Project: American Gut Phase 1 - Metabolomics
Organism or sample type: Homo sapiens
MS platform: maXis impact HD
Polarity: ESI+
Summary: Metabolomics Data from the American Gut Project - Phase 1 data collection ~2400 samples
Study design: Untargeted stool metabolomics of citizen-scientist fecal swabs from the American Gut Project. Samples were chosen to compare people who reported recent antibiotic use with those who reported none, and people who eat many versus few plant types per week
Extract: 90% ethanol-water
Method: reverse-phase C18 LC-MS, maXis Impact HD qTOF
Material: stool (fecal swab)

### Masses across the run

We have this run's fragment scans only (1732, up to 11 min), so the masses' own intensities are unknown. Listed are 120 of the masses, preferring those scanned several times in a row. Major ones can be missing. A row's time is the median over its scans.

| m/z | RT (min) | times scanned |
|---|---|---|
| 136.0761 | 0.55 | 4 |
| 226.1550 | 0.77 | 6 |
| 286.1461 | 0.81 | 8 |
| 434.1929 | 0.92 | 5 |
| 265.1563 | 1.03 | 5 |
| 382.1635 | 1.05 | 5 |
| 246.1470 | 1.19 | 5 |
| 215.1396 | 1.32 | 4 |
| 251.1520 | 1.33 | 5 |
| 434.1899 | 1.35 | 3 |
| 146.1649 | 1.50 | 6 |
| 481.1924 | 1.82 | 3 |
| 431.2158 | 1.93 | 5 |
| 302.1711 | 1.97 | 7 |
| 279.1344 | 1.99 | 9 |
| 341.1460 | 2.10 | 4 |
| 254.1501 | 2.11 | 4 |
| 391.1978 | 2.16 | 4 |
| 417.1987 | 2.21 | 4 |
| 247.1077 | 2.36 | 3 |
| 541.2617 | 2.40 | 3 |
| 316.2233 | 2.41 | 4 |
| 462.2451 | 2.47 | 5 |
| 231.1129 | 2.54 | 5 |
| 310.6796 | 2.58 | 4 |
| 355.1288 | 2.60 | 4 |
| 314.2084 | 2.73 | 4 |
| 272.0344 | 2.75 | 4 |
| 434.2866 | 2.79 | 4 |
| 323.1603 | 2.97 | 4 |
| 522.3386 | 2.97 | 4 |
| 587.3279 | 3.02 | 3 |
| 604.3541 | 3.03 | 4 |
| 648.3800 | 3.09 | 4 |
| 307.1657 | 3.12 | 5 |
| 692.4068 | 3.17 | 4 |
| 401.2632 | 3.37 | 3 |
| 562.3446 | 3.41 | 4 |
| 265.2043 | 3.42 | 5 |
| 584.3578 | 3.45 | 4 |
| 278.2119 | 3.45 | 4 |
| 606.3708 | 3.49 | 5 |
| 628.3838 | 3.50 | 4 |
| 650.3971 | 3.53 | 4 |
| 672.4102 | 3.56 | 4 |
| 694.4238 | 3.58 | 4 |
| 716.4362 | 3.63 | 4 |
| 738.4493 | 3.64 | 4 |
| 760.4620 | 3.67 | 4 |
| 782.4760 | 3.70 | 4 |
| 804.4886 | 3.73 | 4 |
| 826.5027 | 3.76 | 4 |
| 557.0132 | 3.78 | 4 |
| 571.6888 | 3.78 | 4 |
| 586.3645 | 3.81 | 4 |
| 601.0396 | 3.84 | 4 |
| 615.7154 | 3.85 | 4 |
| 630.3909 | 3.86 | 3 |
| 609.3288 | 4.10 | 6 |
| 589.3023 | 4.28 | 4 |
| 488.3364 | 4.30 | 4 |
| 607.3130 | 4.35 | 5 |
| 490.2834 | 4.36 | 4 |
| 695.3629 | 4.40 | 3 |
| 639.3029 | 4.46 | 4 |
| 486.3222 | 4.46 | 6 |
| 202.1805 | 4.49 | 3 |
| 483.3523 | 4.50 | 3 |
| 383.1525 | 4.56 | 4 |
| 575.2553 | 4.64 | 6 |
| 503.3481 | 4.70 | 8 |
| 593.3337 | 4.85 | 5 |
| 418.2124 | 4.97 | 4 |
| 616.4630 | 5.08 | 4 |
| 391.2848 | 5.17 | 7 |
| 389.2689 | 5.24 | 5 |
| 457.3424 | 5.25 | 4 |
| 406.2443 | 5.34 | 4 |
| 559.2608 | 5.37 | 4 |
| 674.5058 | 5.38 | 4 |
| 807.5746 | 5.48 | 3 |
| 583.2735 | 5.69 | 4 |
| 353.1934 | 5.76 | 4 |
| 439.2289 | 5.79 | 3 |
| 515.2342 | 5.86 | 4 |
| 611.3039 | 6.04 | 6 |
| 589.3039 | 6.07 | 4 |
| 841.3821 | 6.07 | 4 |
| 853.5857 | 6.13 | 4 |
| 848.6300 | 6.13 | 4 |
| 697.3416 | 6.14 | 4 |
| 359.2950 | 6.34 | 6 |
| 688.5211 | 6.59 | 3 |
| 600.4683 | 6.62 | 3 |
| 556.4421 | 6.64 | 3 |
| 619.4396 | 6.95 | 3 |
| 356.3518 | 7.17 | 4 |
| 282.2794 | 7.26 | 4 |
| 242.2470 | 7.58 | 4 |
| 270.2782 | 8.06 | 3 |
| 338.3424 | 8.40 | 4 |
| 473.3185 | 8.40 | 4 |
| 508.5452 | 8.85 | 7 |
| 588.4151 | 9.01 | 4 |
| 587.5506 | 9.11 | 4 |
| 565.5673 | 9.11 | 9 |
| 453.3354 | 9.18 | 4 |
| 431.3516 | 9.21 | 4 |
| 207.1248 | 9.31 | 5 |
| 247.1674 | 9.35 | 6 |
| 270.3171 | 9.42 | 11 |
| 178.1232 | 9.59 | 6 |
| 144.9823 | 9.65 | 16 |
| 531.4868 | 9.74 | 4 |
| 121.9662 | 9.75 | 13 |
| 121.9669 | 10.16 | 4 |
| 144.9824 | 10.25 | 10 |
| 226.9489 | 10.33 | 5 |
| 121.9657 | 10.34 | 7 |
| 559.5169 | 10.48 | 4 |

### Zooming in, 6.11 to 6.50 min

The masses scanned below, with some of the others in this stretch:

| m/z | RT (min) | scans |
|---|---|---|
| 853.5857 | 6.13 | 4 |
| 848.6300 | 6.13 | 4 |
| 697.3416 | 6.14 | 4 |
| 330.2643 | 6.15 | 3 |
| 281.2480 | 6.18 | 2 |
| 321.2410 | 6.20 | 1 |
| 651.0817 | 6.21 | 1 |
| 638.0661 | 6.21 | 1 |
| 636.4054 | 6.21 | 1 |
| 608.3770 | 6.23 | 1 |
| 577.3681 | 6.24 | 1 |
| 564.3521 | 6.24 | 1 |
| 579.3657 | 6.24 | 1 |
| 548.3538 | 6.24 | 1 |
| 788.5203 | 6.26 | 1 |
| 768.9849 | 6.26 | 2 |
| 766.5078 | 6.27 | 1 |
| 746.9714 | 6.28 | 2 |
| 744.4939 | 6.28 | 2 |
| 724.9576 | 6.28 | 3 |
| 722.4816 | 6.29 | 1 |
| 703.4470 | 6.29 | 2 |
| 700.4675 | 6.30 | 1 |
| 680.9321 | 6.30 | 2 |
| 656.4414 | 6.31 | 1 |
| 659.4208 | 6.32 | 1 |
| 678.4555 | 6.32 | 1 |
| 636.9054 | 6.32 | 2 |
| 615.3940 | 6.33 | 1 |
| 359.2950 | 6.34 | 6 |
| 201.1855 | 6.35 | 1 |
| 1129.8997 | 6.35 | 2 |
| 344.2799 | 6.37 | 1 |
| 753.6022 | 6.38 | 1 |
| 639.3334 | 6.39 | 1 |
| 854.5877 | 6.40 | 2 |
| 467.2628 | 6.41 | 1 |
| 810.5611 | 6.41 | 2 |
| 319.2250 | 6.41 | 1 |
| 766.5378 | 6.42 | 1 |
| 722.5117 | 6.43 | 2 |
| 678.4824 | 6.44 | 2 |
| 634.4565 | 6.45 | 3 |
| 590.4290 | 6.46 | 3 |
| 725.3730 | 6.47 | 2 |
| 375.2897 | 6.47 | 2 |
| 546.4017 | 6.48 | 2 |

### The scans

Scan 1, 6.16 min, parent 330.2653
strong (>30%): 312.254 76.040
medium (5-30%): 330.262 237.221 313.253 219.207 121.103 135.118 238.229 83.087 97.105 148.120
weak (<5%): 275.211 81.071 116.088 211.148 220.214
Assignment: Tentatively 3-hydroxyhexadecanoyl glycine, CCCCCCCCCCCCCC(O)CC(=O)NCC(=O)O or a related isomer (C18H35NO4, [M+H]+). A better scan would help confirm this.
Candidates for C18H35NO4 [M+H]+, with the chance of each: 3-hydroxyhexadecanoyl glycine, CCCCCCCCCCCCCC(O)CC(=O)NCC(=O)O 0.20; other 0.80
Peak assignments: 330.262 precursor; 312.254 C18H34NO3+ (loss of H2O); 237.221 C16H29O+ (loss of C2H7NO3); 76.040 C2H6NO2+

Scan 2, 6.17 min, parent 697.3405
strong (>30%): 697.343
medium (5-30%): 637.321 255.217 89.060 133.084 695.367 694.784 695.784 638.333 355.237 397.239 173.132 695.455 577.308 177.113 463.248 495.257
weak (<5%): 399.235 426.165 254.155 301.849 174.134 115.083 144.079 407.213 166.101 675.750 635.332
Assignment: Best ion formula, uncertain: C33H54NaO14+. A better scan would help confirm this.

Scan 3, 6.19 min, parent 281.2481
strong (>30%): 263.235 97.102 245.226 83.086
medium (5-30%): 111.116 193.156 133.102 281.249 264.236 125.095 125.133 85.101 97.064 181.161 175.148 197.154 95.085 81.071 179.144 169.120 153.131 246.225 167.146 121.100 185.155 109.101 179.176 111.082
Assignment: Ion C18H33O2+, likely [M+H]+ of C18H32O2; structure open.

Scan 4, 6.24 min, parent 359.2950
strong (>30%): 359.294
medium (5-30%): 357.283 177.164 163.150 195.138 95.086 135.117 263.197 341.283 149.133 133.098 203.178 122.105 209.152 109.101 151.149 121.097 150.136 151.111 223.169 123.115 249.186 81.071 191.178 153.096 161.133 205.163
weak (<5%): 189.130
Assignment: Composition C24H39O2+; not identified further.

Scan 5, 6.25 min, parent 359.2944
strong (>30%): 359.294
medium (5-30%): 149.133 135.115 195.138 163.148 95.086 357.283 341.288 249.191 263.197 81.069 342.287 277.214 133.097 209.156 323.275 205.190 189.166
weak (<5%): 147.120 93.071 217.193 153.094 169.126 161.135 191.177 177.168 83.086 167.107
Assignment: Composition C24H39O2+; not identified further. A better scan would help confirm this.

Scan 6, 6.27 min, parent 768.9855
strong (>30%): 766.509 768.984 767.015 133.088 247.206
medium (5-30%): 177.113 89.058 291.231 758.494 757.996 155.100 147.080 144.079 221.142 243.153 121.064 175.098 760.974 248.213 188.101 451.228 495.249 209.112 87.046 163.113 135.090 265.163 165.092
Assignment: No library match. No confident formula. Low-mass fragments fit 165.092 C10H13O2+, 163.113 C11H15O+.

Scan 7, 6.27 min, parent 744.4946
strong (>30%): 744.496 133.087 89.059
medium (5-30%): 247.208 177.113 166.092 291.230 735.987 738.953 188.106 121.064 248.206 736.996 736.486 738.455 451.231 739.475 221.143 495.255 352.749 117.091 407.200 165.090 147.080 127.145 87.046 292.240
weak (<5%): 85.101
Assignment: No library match. No confident formula. Low-mass fragments fit 133.087 C6H13O3+, 89.059 C4H9O2+, 85.101 C6H13+.

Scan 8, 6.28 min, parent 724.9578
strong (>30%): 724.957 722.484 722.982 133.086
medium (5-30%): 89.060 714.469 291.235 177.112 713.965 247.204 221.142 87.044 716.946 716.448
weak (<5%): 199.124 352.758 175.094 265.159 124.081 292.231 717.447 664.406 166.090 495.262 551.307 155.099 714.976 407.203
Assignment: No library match. No confident formula. Low-mass fragments fit 133.086 C6H13O3+, 89.060 C4H9O2+, 87.044 C4H7O2+.

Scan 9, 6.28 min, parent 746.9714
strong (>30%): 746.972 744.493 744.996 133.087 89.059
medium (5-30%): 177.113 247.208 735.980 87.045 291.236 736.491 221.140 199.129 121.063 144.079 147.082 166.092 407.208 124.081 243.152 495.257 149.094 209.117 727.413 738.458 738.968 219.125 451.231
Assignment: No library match. No confident formula. Low-mass fragments fit 133.087 C6H13O3+, 89.059 C4H9O2+, 87.045 C4H7O2+.

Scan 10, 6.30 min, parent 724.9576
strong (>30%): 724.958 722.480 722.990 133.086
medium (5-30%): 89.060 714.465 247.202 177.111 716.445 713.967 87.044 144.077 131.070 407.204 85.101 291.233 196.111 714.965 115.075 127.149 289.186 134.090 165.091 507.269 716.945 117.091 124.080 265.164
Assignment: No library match. No confident formula. Low-mass fragments fit 144.077 C5H10N3O2+, 127.149 C9H19+, 89.060 C4H9O2+, 87.044 C4H7O2+, 85.101 C6H13+.

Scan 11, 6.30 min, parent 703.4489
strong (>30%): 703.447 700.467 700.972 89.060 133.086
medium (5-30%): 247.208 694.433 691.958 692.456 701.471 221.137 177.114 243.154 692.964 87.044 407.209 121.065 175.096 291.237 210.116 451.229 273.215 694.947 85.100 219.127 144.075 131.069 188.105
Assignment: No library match. No confident formula. Low-mass fragments fit 133.086 C6H13O3+, 121.065 C8H9O+, 89.060 C4H9O2+, 87.044 C4H7O2+.

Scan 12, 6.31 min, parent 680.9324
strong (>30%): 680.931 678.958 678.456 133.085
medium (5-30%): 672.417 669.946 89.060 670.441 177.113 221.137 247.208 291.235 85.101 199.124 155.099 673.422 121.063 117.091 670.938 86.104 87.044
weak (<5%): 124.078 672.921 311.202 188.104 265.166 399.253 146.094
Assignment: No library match. No confident formula. Low-mass fragments fit 89.060 C4H9O2+, 87.044 C4H7O2+, 85.101 C6H13+.

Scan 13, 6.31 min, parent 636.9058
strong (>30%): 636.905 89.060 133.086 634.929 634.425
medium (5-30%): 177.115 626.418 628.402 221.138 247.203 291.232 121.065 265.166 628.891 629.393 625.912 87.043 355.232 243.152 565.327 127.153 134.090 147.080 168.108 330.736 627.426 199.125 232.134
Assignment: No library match. No confident formula. Low-mass fragments fit 133.086 C6H13O3+, 121.065 C8H9O+, 89.060 C4H9O2+.

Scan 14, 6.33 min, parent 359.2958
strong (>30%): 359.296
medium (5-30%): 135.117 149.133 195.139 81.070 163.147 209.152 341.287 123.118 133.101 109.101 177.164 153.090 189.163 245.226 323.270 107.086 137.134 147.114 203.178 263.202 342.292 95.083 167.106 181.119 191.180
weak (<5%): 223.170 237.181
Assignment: [M+H-H2O]+ of C24H40O3; best candidate, uncertain: Lithocholic acid, CC(CCC(=O)O)C1CCC2C3CCC4CC(O)CCC4(C)C3CCC12C. Class: Steroids and steroid derivatives.
Candidates for C24H40O3 [M+H-H2O]+, with the chance of each: Lithocholic acid, CC(CCC(=O)O)C1CCC2C3CCC4CC(O)CCC4(C)C3CCC12C 0.51; CC(CCC(=O)O)C1CCC2C3CCC4(O)CCCCC4(C)C3CCC12C 0.04; CC(CCC(=O)O)C1CCC2C3CCC4CCCC(O)C4(C)C3CCC12C 0.04; other 0.41
Peak assignments: 359.296 precursor; 342.292 C24H38O+•; 263.202 C17H27O2+ (loss of C7H12); 245.226 C18H29+; 223.170 C14H23O2+; 191.180 C14H23+; 189.163 C14H21+; 177.164 C13H21+; 167.106 C10H15O2+; 153.090 C9H13O2+; 149.133 C11H17+; 135.117 C10H15+; 133.101 C10H13+; 123.118 C9H15+; 109.101 C8H13+; 107.086 C8H11+; 81.070 C6H9+

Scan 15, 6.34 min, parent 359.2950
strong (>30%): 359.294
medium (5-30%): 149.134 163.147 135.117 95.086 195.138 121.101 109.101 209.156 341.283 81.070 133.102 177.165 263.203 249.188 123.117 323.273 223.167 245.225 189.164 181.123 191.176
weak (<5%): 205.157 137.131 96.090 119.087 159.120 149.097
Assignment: [M+H-H2O]+ of C24H40O3; best candidate, uncertain: Lithocholic acid, CC(CCC(=O)O)C1CCC2C3CCC4CC(O)CCC4(C)C3CCC12C. Class: Steroids and steroid derivatives.
Candidates for C24H40O3 [M+H-H2O]+, with the chance of each: Lithocholic acid, CC(CCC(=O)O)C1CCC2C3CCC4CC(O)CCC4(C)C3CCC12C 0.58; CC(CCC(=O)O)C1CCC2C3CCC4CCCC(O)C4(C)C3CCC12C 0.04; 7alpha-Hydroxy-5beta-cholan-24-oic Acid, CC(CCC(=O)O)C1CCC2C3C(O)CC4CCCCC4(C)C3CCC12C 0.03; other 0.35
Peak assignments: 359.294 precursor; 341.283 C24H37O+ (loss of H2O); 323.273 C24H35+ (loss of 2 H2O); 195.138 C12H19O2+; 189.164 C14H21+; 181.123 C11H17O2+; 177.165 C13H21+; 149.134 C11H17+; 149.097 C10H13O+; 135.117 C10H15+; 133.102 C10H13+; 123.117 C9H15+; 121.101 C9H13+; 109.101 C8H13+; 95.086 C7H11+; 81.070 C6H9+

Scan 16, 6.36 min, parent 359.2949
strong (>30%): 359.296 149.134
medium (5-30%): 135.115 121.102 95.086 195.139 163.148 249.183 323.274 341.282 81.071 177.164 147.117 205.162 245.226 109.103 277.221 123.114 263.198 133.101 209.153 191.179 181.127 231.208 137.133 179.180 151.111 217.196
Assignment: [M+H-H2O]+ of C24H40O3; best candidate, uncertain: Lithocholic acid, CC(CCC(=O)O)C1CCC2C3CCC4CC(O)CCC4(C)C3CCC12C.

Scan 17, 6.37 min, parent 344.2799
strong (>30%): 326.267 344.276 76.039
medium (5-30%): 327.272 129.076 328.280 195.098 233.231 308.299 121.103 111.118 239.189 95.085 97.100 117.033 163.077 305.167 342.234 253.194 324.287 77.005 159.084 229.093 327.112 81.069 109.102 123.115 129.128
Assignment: Composition C19H38NO4+; not identified further.

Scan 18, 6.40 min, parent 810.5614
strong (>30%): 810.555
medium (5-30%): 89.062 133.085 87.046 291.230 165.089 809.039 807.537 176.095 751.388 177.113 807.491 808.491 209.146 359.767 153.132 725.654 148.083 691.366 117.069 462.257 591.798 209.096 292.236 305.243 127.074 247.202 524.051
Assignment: Best ion formula, uncertain: C41H80NO14+. A better scan would help confirm this.

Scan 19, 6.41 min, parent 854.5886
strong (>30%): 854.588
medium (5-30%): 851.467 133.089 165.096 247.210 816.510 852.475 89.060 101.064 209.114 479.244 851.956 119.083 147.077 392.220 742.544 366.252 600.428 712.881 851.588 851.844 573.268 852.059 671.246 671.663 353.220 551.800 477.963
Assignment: Best ion formula, uncertain: C43H84NO15+. A better scan would help confirm this.

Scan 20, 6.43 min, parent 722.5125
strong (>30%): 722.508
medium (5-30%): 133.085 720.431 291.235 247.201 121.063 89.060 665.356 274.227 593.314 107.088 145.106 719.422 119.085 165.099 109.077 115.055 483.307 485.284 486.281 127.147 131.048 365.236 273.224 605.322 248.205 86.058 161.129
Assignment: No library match. No confident formula. Low-mass fragments fit 161.129 C7H17N2O2+, 115.055 C9H7+, 109.077 C6H9N2+, 89.060 C4H9O2+.

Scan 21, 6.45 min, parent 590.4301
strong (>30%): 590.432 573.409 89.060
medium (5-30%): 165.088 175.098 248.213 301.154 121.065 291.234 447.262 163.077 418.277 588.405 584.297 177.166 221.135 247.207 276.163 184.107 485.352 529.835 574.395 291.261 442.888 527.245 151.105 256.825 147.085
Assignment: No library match. No confident formula. Low-mass fragments fit 121.065 C8H9O+, 89.060 C4H9O2+.

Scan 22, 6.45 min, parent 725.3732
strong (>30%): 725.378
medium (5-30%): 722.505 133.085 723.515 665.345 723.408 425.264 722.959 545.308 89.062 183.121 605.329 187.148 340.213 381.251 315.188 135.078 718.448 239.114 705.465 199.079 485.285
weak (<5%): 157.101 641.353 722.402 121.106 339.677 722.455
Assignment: Best ion formula, uncertain: C35H58NaO14+. A better scan would help confirm this.

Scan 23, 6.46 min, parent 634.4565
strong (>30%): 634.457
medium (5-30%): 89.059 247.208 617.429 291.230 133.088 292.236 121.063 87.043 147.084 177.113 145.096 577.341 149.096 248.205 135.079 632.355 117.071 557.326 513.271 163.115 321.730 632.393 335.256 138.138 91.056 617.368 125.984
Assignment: Composition C33H64NO10+; not identified further. A better scan would help confirm this.

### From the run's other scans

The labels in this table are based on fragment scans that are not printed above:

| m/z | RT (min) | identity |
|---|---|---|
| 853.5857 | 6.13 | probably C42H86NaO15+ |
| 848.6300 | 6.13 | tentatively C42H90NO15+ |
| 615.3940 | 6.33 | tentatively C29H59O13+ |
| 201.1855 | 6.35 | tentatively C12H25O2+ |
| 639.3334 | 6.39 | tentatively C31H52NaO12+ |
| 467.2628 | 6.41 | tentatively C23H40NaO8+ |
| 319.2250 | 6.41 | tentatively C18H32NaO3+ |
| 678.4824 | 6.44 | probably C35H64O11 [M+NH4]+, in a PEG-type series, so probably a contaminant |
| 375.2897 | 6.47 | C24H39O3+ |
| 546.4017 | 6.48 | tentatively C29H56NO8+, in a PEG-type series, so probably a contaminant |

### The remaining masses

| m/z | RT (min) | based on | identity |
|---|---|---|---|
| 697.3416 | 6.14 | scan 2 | tentatively C33H54NaO14+ |
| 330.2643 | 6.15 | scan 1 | tentatively 3-hydroxyhexadecanoyl glycine or an isomer, C18H35NO4 [M+H]+ |
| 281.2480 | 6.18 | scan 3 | probably C18H32O2 [M+H]+ |
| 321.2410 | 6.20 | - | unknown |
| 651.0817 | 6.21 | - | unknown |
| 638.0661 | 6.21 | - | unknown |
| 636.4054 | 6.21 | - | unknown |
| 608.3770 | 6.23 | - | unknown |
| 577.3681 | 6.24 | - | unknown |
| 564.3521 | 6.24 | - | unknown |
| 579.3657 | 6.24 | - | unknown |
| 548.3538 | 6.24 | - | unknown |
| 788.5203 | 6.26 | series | likely an ethoxylated polymer, in a series 44.026 Da apart in neutral mass |
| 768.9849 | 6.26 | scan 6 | unknown |
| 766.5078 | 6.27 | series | likely an ethoxylated polymer, in a series 44.026 Da apart in neutral mass |
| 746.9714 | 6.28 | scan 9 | unknown |
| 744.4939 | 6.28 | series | likely an ethoxylated polymer, in a series 44.026 Da apart in neutral mass |
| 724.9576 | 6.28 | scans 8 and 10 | unknown |
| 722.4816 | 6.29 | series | likely an ethoxylated polymer, in a series 44.026 Da apart in neutral mass |
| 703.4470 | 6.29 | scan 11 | unknown |
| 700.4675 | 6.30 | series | likely an ethoxylated polymer, in a series 44.026 Da apart in neutral mass |
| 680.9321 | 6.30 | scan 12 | unknown |
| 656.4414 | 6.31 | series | likely an ethoxylated polymer, in a series 44.026 Da apart in neutral mass |
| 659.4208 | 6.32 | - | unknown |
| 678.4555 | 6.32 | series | likely an ethoxylated polymer, in a series 44.026 Da apart in neutral mass |
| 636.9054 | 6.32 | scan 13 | unknown |
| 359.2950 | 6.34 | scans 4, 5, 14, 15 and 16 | tentatively Lithocholic acid, C24H40O3 [M+H-H2O]+ |
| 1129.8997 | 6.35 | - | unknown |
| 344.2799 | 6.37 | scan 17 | probably C19H38NO4+ |
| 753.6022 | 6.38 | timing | probably [2M+H]+ of the molecule that gives 359.2950 (tentatively Lithocholic acid) |
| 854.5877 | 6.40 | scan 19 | tentatively C43H84NO15+ |
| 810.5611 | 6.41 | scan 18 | tentatively C41H80NO14+ |
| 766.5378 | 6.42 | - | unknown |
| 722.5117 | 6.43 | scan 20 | unknown |
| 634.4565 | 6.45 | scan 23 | probably C33H64NO10+, in a PEG-type series, so probably a contaminant |
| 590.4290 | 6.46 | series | likely an ethoxylated polymer, in a series 44.026 Da apart in neutral mass |
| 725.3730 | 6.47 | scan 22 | tentatively C35H58NaO14+ |

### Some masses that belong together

- At 6.34 min, 2 masses probably come from one molecule, tentatively Lithocholic acid (C24H40O3): 359.2950 [M+H-H2O]+ and 753.6022 [2M+H]+.